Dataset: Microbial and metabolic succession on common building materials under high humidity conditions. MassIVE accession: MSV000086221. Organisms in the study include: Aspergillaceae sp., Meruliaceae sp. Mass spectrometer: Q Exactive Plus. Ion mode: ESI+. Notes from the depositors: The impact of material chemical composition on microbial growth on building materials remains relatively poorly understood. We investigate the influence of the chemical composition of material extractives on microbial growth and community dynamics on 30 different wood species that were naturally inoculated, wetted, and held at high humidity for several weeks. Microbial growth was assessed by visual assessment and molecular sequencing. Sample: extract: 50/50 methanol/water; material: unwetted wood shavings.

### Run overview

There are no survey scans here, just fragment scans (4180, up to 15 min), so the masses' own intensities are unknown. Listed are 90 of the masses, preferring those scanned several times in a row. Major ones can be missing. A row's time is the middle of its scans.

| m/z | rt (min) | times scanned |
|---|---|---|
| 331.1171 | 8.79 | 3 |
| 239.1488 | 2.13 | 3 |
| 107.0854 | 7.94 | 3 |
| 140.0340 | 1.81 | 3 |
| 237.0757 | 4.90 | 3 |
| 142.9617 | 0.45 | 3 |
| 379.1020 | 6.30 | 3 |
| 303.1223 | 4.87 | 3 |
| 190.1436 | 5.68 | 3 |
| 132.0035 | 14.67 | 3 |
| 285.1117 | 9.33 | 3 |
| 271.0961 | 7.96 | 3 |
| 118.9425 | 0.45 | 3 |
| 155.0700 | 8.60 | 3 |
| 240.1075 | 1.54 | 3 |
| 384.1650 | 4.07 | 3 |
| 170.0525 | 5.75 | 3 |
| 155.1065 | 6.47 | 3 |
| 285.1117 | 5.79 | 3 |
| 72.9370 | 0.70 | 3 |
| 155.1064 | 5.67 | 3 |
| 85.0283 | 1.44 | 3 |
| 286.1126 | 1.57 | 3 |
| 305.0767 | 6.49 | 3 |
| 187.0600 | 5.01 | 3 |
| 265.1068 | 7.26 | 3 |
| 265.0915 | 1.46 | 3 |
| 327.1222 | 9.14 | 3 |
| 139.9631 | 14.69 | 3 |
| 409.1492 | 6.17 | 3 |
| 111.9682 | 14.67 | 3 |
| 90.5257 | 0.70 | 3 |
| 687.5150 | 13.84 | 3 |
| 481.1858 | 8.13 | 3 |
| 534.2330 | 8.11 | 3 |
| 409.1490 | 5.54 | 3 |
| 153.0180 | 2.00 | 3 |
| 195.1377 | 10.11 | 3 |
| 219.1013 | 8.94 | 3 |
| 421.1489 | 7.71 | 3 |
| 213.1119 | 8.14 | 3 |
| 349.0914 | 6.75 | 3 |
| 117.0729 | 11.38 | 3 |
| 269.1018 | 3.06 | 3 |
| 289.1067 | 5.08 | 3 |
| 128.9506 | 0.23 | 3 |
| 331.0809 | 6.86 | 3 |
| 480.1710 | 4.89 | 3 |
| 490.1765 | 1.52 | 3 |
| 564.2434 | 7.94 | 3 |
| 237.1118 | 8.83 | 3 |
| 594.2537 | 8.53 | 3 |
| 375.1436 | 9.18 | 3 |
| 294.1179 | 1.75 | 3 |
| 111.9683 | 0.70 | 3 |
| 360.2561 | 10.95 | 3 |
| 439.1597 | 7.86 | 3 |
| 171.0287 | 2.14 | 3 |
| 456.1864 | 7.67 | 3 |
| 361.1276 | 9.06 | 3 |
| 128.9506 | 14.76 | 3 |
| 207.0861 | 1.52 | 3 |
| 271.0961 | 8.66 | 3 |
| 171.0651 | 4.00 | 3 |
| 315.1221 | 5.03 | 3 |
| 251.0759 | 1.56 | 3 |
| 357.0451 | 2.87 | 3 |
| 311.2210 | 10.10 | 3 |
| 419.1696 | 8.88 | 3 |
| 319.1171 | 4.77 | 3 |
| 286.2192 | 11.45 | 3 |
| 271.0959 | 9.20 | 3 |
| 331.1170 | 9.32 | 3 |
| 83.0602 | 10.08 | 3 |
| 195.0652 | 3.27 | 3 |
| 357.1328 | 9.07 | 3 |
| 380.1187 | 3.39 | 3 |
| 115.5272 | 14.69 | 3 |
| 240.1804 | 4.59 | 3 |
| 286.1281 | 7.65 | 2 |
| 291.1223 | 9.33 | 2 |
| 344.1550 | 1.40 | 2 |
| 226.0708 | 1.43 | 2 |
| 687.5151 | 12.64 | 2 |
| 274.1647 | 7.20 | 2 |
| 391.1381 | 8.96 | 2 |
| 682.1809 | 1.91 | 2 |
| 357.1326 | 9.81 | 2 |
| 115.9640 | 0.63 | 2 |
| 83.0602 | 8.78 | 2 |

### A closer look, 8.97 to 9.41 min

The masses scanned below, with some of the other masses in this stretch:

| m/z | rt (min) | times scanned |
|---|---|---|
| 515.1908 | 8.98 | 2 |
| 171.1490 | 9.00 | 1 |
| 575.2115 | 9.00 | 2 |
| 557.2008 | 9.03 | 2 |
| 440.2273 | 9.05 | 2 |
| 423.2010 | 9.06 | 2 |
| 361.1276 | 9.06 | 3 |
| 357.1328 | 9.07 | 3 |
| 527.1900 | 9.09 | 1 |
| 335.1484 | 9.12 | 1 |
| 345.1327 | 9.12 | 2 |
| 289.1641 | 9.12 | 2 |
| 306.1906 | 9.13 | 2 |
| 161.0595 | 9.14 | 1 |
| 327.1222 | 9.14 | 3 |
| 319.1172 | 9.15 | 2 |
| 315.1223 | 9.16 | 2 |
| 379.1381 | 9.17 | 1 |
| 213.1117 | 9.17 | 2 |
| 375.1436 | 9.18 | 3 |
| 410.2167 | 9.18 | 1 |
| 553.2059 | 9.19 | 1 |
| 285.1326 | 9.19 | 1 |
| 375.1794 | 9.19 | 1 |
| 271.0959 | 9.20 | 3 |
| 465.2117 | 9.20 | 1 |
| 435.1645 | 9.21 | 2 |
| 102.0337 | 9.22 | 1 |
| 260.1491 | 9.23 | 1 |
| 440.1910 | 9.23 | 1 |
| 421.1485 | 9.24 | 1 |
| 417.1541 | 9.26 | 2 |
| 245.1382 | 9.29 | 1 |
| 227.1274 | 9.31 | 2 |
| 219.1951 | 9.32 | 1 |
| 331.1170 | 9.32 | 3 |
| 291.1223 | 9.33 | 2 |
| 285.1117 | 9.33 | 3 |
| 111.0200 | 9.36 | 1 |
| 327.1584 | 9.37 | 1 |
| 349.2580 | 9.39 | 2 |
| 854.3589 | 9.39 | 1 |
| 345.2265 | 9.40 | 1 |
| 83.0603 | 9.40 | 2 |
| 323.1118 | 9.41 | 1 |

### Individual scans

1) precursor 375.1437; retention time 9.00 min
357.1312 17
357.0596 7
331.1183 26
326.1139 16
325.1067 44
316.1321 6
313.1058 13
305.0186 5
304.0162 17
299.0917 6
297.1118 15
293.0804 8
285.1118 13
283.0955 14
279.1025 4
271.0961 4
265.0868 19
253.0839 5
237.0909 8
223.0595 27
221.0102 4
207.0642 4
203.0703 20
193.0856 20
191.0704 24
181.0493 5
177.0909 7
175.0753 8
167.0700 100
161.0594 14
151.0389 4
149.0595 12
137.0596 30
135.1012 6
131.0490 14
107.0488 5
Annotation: Likely formula C20H22O7 ([M+H]+, ion C20H23O7+).
Peak formulas, by exact mass:
107.0488 = C7H7O+
131.0490 = C9H7O+
135.1012 = C6H15O3+
137.0596 = C8H9O2+
149.0595 = C9H9O2+
151.0389 = C8H7O3+
161.0594 = C10H9O2+
167.0700 = C9H11O3+
175.0753 = C11H11O2+
177.0909 = C11H13O2+
181.0493 = C9H9O4+
191.0704 = C11H11O3+
193.0856 = C11H13O3+
203.0703 = C12H11O3+
207.0642 = C11H11O4+
223.0595 = C11H11O5+
237.0909 = C16H13O2+
265.0868 = C17H13O3+
271.0961 = C16H15O4+
279.1025 = C18H15O3+
283.0955 = C17H15O4+ (C3H8O3 lost)
285.1118 = C17H17O4+ (C3H6O3 lost)
293.0804 = C18H13O4+
297.1118 = C18H17O4+ (C2H6O3 lost)
299.0917 = C17H15O5+ (C3H8O2 lost)
313.1058 = C18H17O5+ (C2H6O2 lost)
325.1067 = C19H17O5+
326.1139 = C19H18O5+•
331.1183 = C18H19O6+ (C2H4O lost)
357.1312 = C20H21O6+ (H2O lost)

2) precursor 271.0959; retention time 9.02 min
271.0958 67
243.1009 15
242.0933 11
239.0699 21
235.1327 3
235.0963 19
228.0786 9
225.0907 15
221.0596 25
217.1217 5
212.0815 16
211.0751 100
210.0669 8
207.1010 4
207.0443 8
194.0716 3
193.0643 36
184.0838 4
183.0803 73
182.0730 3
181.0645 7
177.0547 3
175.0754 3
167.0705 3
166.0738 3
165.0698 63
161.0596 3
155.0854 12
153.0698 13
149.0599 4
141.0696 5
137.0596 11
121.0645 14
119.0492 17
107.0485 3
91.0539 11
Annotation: Composition C16H15O4+; not identified further. Class: Stilbenes.
Peak formulas, by exact mass:
91.0539 = C7H7+
119.0492 = C8H7O+
121.0645 = C8H9O+
137.0596 = C8H9O2+
141.0696 = C11H9+
153.0698 = C12H9+
155.0854 = C12H11+
165.0698 = C13H9+
181.0645 = C13H9O+ (C3H6O3 lost)
183.0803 = C13H11O+ (C3H4O3 lost)
193.0643 = C14H9O+ (C2H6O3 lost)
211.0751 = C14H11O2+ (C2H4O2 lost)
221.0596 = C15H9O2+
225.0907 = C15H13O2+ (CH2O2 lost)
239.0699 = C15H11O3+ (CH4O lost)
242.0933 = C15H14O3+•
243.1009 = C15H15O3+ (CO lost)
271.0958 = C16H15O4+ precursor

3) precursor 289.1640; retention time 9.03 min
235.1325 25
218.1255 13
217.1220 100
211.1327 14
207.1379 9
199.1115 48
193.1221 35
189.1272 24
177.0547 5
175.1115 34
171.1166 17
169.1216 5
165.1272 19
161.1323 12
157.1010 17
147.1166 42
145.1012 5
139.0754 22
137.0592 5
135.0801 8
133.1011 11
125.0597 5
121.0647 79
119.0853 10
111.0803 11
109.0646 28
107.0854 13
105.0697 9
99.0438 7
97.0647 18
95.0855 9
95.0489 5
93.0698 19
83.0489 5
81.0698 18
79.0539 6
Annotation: Likely formula C14H24O6 ([M+H]+, ion C14H25O6+).
Ranked candidates for C14H24O6 [M+H]+:
3,10-dihydroxy-4,9-dimethyldodec-6-enedioic acid, CC(CC=CCC(C)C(O)CC(=O)O)C(O)CC(=O)O, p=0.30
not listed, p=0.70
Peak formulas, by exact mass:
79.0539 = C6H7+
81.0698 = C6H9+
83.0489 = C5H7O+
93.0698 = C7H9+
95.0489 = C6H7O+
95.0855 = C7H11+
97.0647 = C6H9O+
99.0438 = C5H7O2+
105.0697 = C8H9+
107.0854 = C8H11+
109.0646 = C7H9O+
111.0803 = C7H11O+
119.0853 = C9H11+
121.0647 = C8H9O+
125.0597 = C7H9O2+
133.1011 = C10H13+
135.0801 = C9H11O+
137.0592 = C8H9O2+
139.0754 = C8H11O2+
145.1012 = C11H13+
147.1166 = C11H15+
157.1010 = C12H13+
161.1323 = C12H17+
165.1272 = C11H17O+
169.1216 = C10H17O2+
171.1166 = C13H15+
175.1115 = C12H15O+
189.1272 = C13H17O+
193.1221 = C12H17O2+
199.1115 = C14H15O+
207.1379 = C13H19O2+
211.1327 = C12H19O3+ (C2H6O3 lost)
217.1220 = C14H17O2+
235.1325 = C14H19O3+ (3 H2O lost)

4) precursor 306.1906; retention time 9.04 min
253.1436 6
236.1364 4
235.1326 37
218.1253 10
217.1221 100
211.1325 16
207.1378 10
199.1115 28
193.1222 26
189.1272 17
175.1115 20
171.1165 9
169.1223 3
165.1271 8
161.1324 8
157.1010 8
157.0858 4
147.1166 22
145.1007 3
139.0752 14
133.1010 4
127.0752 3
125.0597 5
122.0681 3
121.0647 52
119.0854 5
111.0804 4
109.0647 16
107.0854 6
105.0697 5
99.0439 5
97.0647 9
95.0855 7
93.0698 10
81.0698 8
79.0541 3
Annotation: Elutes with scan 3, and the two masses fit one molecule, C14H24O6, as [M+H]+ there and [M+NH4]+ here. So this ion is probably C14H28NO6+.
Ranked candidates for C14H24O6 [M+NH4]+:
3,10-dihydroxy-4,9-dimethyldodec-6-enedioic acid, CC(CC=CCC(C)C(O)CC(=O)O)C(O)CC(=O)O, p=0.29
not listed, p=0.71
Peak formulas, by exact mass:
81.0698 = C6H9+
93.0698 = C7H9+
95.0855 = C7H11+
97.0647 = C6H9O+
99.0439 = C5H7O2+
105.0697 = C8H9+
107.0854 = C8H11+
109.0647 = C7H9O+
119.0854 = C9H11+
121.0647 = C8H9O+
125.0597 = C7H9O2+
139.0752 = C8H11O2+
147.1166 = C11H15+
157.1010 = C12H13+
161.1324 = C12H17+
165.1271 = C11H17O+
171.1165 = C13H15+
175.1115 = C12H15O+
189.1272 = C13H17O+
193.1222 = C12H17O2+
207.1378 = C13H19O2+
211.1325 = C12H19O3+
217.1221 = C14H17O2+
235.1326 = C14H19O3+
253.1436 = C14H21O4+ (2 H2O + NH3 lost)

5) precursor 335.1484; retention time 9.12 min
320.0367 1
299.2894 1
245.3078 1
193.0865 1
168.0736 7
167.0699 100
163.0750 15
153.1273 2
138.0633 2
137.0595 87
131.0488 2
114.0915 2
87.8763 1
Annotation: Likely formula C18H22O6 ([M+H]+, ion C18H23O6+).
Ranked candidates for C18H22O6 [M+H]+:
COc1cc(O)c(CC(O)Cc2ccc(O)c(OC)c2)c(OC)c1, p=0.10
not listed, p=0.90
Peak formulas, by exact mass:
137.0595 = C8H9O2+
163.0750 = C10H11O2+
167.0699 = C9H11O3+

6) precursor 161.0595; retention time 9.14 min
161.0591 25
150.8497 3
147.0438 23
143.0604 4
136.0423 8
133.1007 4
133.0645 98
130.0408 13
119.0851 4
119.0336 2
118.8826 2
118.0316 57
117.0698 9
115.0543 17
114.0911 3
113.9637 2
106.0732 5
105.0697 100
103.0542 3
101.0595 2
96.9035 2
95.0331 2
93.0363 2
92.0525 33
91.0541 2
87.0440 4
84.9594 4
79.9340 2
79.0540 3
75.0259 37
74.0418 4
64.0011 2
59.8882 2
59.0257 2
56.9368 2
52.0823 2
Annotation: Composition C10H9O2+; not identified further.
Peak formulas, by exact mass:
105.0697 = C8H9+ (C2O2 lost)
115.0543 = C9H7+ (CH2O2 lost)
117.0698 = C9H9+ (CO2 lost)
130.0408 = C9H6O+•
133.0645 = C9H9O+ (CO lost)
147.0438 = C9H7O2+ (CH2 lost)
161.0591 = C10H9O2+ precursor

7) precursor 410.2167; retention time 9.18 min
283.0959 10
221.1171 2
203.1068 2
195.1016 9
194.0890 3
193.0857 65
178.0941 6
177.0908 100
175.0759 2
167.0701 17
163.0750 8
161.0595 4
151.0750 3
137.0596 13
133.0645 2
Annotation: Likely formula C21H28O7 ([M+NH4]+, ion C21H32NO7+).
Peak formulas, by exact mass:
137.0596 = C8H9O2+
161.0595 = C10H9O2+
163.0750 = C10H11O2+
167.0701 = C9H11O3+
177.0908 = C11H13O2+
193.0857 = C11H13O3+
195.1016 = C11H15O3+

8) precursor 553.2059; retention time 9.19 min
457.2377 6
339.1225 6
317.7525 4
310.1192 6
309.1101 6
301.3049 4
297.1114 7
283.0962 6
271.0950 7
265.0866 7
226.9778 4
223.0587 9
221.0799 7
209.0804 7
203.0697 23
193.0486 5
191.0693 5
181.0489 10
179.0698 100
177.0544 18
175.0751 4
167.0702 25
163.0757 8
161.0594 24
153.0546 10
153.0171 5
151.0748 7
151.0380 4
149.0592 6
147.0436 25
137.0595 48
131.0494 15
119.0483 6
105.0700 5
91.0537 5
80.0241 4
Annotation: Composition C30H33O10+; not identified further.
Peak formulas, by exact mass:
91.0537 = C7H7+
105.0700 = C8H9+
119.0483 = C8H7O+
131.0494 = C9H7O+
137.0595 = C8H9O2+
147.0436 = C9H7O2+
149.0592 = C9H9O2+
151.0748 = C9H11O2+
153.0171 = C7H5O4+
153.0546 = C8H9O3+
161.0594 = C10H9O2+
163.0757 = C10H11O2+
167.0702 = C9H11O3+
175.0751 = C11H11O2+
177.0544 = C10H9O3+
179.0698 = C10H11O3+
181.0489 = C9H9O4+
191.0693 = C11H11O3+
193.0486 = C10H9O4+
203.0697 = C12H11O3+
209.0804 = C11H13O4+
221.0799 = C12H13O4+
223.0587 = C11H11O5+
265.0866 = C17H13O3+
271.0950 = C16H15O4+
283.0962 = C17H15O4+
297.1114 = C18H17O4+
339.1225 = C20H19O5+

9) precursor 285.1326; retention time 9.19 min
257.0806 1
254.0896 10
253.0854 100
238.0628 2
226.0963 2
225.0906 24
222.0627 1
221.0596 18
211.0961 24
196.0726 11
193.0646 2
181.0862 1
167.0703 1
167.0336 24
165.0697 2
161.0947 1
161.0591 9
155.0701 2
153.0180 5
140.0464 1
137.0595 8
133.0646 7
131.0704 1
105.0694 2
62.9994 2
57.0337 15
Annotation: Ion formula probably C14H21O6+. This ion alone may not settle the call. Much of the strong signal is not assigned to this ion.

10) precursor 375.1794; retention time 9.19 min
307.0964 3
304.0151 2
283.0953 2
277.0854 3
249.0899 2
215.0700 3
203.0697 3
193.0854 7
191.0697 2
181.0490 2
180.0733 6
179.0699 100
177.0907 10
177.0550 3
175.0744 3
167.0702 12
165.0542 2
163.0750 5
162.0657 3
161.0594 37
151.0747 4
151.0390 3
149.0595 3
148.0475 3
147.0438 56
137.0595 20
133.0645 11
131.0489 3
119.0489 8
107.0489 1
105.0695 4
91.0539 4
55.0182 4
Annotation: Composition C21H27O6+; not identified further.
Peak formulas, by exact mass:
55.0182 = C3H3O+
105.0695 = C8H9+
119.0489 = C8H7O+
133.0645 = C9H9O+
137.0595 = C8H9O2+
147.0438 = C9H7O2+
161.0594 = C10H9O2+
163.0750 = C10H11O2+
167.0702 = C9H11O3+
177.0907 = C11H13O2+
179.0699 = C10H11O3+
193.0854 = C11H13O3+

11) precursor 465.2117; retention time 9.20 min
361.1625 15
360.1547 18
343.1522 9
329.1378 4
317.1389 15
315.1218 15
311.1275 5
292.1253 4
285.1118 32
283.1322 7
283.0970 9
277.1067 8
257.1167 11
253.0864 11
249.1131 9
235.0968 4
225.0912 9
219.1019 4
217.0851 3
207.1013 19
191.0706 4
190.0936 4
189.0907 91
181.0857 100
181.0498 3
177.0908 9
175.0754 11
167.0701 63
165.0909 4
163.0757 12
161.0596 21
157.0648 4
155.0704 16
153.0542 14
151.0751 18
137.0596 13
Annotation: Likely formula C24H32O9 ([M+H]+, ion C24H33O9+).
Peak formulas, by exact mass:
137.0596 = C8H9O2+
151.0751 = C9H11O2+
153.0542 = C8H9O3+
155.0704 = C8H11O3+
157.0648 = C11H9O+
161.0596 = C10H9O2+
163.0757 = C10H11O2+
165.0909 = C10H13O2+
167.0701 = C9H11O3+
175.0754 = C11H11O2+
177.0908 = C11H13O2+
181.0857 = C10H13O3+
189.0907 = C12H13O2+
207.1013 = C12H15O3+
219.1019 = C13H15O3+
225.0912 = C15H13O2+
249.1131 = C14H17O4+
253.0864 = C16H13O3+
257.1167 = C16H17O3+
277.1067 = C15H17O5+
283.1322 = C18H19O3+
285.1118 = C17H17O4+
315.1218 = C18H19O5+
317.1389 = C18H21O5+
343.1522 = C20H23O5+
360.1547 = C20H24O6+•
361.1625 = C20H25O6+

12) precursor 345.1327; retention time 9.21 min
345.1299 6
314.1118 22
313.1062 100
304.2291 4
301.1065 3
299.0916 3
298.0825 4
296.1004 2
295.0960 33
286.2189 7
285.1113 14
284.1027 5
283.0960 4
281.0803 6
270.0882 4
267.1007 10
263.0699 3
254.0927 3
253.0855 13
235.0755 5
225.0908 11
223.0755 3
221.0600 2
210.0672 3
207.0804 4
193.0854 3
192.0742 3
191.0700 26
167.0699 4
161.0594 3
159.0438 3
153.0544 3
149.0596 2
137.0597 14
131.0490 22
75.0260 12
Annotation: Composition C19H21O6+; not identified further.
Peak formulas, by exact mass:
131.0490 = C9H7O+
137.0597 = C8H9O2+
191.0700 = C11H11O3+
225.0908 = C15H13O2+
235.0755 = C16H11O2+
253.0855 = C16H13O3+ (C3H8O3 lost)
267.1007 = C17H15O3+ (C2H6O3 lost)
281.0803 = C17H13O4+
283.0960 = C17H15O4+ (C2H6O2 lost)
285.1113 = C17H17O4+ (C2H4O2 lost)
295.0960 = C18H15O4+
313.1062 = C18H17O5+ (CH4O lost)
345.1299 = C19H21O6+ precursor

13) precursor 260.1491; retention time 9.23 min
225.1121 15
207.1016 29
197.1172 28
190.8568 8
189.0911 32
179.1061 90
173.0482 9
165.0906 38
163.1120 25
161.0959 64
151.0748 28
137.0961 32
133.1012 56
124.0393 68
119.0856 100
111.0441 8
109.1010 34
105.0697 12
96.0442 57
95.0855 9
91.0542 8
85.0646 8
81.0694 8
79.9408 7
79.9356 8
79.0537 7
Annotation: Composition C12H22NO5+; not identified further.
Peak formulas, by exact mass:
79.0537 = C6H7+
81.0694 = C6H9+
85.0646 = C5H9O+
91.0542 = C7H7+
95.0855 = C7H11+
105.0697 = C8H9+
109.1010 = C8H13+
111.0441 = C6H7O2+
119.0856 = C9H11+
133.1012 = C10H13+
137.0961 = C9H13O+
151.0748 = C9H11O2+
161.0959 = C11H13O+
163.1120 = C11H15O+
165.0906 = C10H13O2+
179.1061 = C11H15O2+
189.0911 = C12H13O2+
197.1172 = C11H17O3+ (CH5NO2 lost)
207.1016 = C12H15O3+ (2 H2O + NH3 lost)
225.1121 = C12H17O4+ (H2O + NH3 lost)

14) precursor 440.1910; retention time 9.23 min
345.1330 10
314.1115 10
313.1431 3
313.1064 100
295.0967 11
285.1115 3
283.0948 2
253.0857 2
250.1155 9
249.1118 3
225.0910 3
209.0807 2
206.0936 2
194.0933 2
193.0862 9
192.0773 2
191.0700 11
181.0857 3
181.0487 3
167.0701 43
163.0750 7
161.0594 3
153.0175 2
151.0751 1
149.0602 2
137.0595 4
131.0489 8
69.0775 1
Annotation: Likely formula C21H26O9 ([M+NH4]+, ion C21H30NO9+).
Peak formulas, by exact mass:
131.0489 = C9H7O+
163.0750 = C10H11O2+
167.0701 = C9H11O3+
191.0700 = C11H11O3+
193.0862 = C11H13O3+
295.0967 = C18H15O4+
313.1064 = C18H17O5+
345.1330 = C19H21O6+

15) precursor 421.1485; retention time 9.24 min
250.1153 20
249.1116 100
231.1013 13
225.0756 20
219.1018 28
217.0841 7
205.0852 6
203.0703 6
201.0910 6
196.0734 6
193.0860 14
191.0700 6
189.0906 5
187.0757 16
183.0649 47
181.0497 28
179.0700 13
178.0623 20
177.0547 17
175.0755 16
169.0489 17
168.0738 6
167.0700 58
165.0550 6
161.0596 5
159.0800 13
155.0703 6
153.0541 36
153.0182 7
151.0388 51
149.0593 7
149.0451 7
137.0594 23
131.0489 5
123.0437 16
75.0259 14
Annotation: Likely formula C21H24O9 ([M+H]+, ion C21H25O9+).
Peak formulas, by exact mass:
123.0437 = C7H7O2+
131.0489 = C9H7O+
137.0594 = C8H9O2+
149.0451 = C5H9O5+
149.0593 = C9H9O2+
151.0388 = C8H7O3+
153.0182 = C7H5O4+
153.0541 = C8H9O3+
155.0703 = C8H11O3+
159.0800 = C11H11O+
161.0596 = C10H9O2+
165.0550 = C9H9O3+
167.0700 = C9H11O3+
169.0489 = C8H9O4+
175.0755 = C11H11O2+
177.0547 = C10H9O3+
178.0623 = C10H10O3+•
179.0700 = C10H11O3+
181.0497 = C9H9O4+
183.0649 = C9H11O4+
187.0757 = C12H11O2+
189.0906 = C12H13O2+
191.0700 = C11H11O3+
193.0860 = C11H13O3+
201.0910 = C13H13O2+
203.0703 = C12H11O3+
205.0852 = C12H13O3+
219.1018 = C13H15O3+
225.0756 = C11H13O5+
231.1013 = C14H15O3+
249.1116 = C14H17O4+

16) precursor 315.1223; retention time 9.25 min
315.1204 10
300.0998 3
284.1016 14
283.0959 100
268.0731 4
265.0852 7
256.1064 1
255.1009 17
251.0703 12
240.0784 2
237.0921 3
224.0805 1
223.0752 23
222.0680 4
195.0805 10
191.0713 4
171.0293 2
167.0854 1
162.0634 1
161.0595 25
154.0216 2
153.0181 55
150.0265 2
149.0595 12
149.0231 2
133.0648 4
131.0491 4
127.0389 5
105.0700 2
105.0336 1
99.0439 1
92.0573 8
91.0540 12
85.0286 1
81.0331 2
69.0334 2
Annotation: Likely formula C18H18O5 ([M+H]+, ion C18H19O5+).
Peak formulas, by exact mass:
91.0540 = C7H7+
127.0389 = C6H7O3+
131.0491 = C9H7O+
133.0648 = C9H9O+
149.0595 = C9H9O2+
153.0181 = C7H5O4+
161.0595 = C10H9O2+
195.0805 = C14H11O+
223.0752 = C15H11O2+ (C3H8O3 lost)
251.0703 = C16H11O3+
255.1009 = C16H15O3+ (C2H4O2 lost)
265.0852 = C17H13O3+
283.0959 = C17H15O4+ (CH4O lost)
315.1204 = C18H19O5+ precursor

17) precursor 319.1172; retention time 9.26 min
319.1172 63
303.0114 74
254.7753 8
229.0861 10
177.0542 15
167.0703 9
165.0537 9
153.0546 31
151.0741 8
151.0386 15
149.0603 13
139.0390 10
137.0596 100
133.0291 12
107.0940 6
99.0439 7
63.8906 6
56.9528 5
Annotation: Likely formula C17H18O6 ([M+H]+, ion C17H19O6+).
Ranked candidates for C17H18O6 [M+H]+:
COc1cc(O)c(C(=O)Cc2ccc(OC)c(O)c2)c(OC)c1, p=0.05
Epicatechin 5,3'-dimethyl ether, COc1cc(C2Oc3cc(O)cc(OC)c3CC2O)ccc1O, p=0.04
COc1cc(O)c(C(=O)Cc2ccc(O)c(OC)c2)c(OC)c1, p=0.03
not listed, p=0.88
Peak formulas, by exact mass:
99.0439 = C5H7O2+
133.0291 = C8H5O2+
137.0596 = C8H9O2+
139.0390 = C7H7O3+
149.0603 = C9H9O2+
151.0386 = C8H7O3+
153.0546 = C8H9O3+
165.0537 = C9H9O3+
167.0703 = C9H11O3+
177.0542 = C10H9O3+
229.0861 = C14H13O3+ (C3H6O3 lost)
319.1172 = C17H19O6+ precursor

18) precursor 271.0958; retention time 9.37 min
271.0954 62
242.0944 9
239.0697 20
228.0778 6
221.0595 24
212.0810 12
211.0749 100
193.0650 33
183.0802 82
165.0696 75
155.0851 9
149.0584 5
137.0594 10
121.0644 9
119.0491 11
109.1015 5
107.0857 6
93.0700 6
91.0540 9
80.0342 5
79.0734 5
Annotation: Composition C16H15O4+; not identified further. Class: Stilbenes.
Peak formulas, by exact mass:
91.0540 = C7H7+
93.0700 = C7H9+
107.0857 = C8H11+
119.0491 = C8H7O+
121.0644 = C8H9O+
137.0594 = C8H9O2+
155.0851 = C12H11+
165.0696 = C13H9+
183.0802 = C13H11O+ (C3H4O3 lost)
193.0650 = C14H9O+ (C2H6O3 lost)
211.0749 = C14H11O2+ (C2H4O2 lost)
221.0595 = C15H9O2+
239.0697 = C15H11O3+ (CH4O lost)
271.0954 = C16H15O4+ precursor

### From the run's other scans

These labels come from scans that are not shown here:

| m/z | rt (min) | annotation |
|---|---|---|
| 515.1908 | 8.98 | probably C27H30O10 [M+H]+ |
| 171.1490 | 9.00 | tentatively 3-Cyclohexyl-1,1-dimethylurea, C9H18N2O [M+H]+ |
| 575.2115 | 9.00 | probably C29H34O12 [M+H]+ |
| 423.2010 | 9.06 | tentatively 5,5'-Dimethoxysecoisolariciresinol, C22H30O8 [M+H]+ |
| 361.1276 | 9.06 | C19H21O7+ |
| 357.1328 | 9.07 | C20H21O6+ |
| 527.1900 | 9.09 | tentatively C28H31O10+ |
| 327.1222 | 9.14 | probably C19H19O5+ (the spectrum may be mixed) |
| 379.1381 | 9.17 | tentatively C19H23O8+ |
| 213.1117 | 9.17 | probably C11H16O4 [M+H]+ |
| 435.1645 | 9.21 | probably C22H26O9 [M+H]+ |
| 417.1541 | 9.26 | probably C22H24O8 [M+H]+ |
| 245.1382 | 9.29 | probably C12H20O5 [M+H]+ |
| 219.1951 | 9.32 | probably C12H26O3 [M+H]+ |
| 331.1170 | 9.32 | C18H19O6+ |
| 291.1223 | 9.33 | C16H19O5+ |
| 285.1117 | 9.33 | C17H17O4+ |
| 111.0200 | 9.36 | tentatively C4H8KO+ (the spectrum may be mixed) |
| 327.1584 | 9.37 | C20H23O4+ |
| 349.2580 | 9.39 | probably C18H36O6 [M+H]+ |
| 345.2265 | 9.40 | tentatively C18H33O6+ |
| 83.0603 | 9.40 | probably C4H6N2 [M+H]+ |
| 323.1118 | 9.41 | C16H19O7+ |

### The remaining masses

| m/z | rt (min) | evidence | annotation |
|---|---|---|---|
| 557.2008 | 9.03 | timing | probably [M+H-H2O]+ of the molecule that gives 575.2115 (C29H34O12) |
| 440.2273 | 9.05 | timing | probably [M+NH4]+ of the molecule that gives 423.2010 (tentatively 5,5'-Dimethoxysecoisolariciresinol) |
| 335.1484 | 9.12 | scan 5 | probably C18H22O6 [M+H]+ |
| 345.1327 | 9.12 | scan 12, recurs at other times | C19H21O6+ (perhaps background, or a peak's tail) |
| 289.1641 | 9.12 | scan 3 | probably C14H24O6 [M+H]+ |
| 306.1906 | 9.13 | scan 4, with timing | probably [M+NH4]+ of the molecule that gives 289.1641 (C14H24O6) |
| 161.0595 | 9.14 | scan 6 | C10H9O2+ |
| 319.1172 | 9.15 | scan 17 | probably C17H18O6 [M+H]+ |
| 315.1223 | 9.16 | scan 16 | probably C18H18O5 [M+H]+ |
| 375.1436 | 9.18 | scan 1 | probably C20H22O7 [M+H]+ |
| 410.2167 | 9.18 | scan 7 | probably C21H28O7 [M+NH4]+ |
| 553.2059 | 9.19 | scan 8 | C30H33O10+ |
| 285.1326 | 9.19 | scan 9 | tentatively C14H21O6+ (the spectrum may be mixed) |
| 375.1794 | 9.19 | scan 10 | C21H27O6+ |
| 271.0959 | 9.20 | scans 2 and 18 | C16H15O4+ |
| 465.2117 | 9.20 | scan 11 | probably C24H32O9 [M+H]+ |
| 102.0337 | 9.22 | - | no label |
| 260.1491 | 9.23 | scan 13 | C12H22NO5+ |
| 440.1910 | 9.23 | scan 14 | probably C21H26O9 [M+NH4]+ |
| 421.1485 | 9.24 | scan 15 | probably C21H24O9 [M+H]+ |
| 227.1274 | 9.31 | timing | probably [M+H-H2O]+ of the molecule that gives 245.1382 (C12H20O5) |
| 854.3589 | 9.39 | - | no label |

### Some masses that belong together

- At 9.00 min, 2 masses probably come from one molecule, C29H34O12: 575.2115 [M+H]+ and 557.2008 [M+H-H2O]+.
- At 9.06 min, 2 masses probably come from one molecule, tentatively 5,5'-Dimethoxysecoisolariciresinol (C22H30O8): 423.2010 [M+H]+ and 440.2273 [M+NH4]+.
- At 9.12 min, 2 masses probably come from one molecule, C14H24O6: 289.1641 [M+H]+ and 306.1906 [M+NH4]+.
- At 9.29 min, 2 masses probably come from one molecule, C12H20O5: 245.1382 [M+H]+ and 227.1274 [M+H-H2O]+.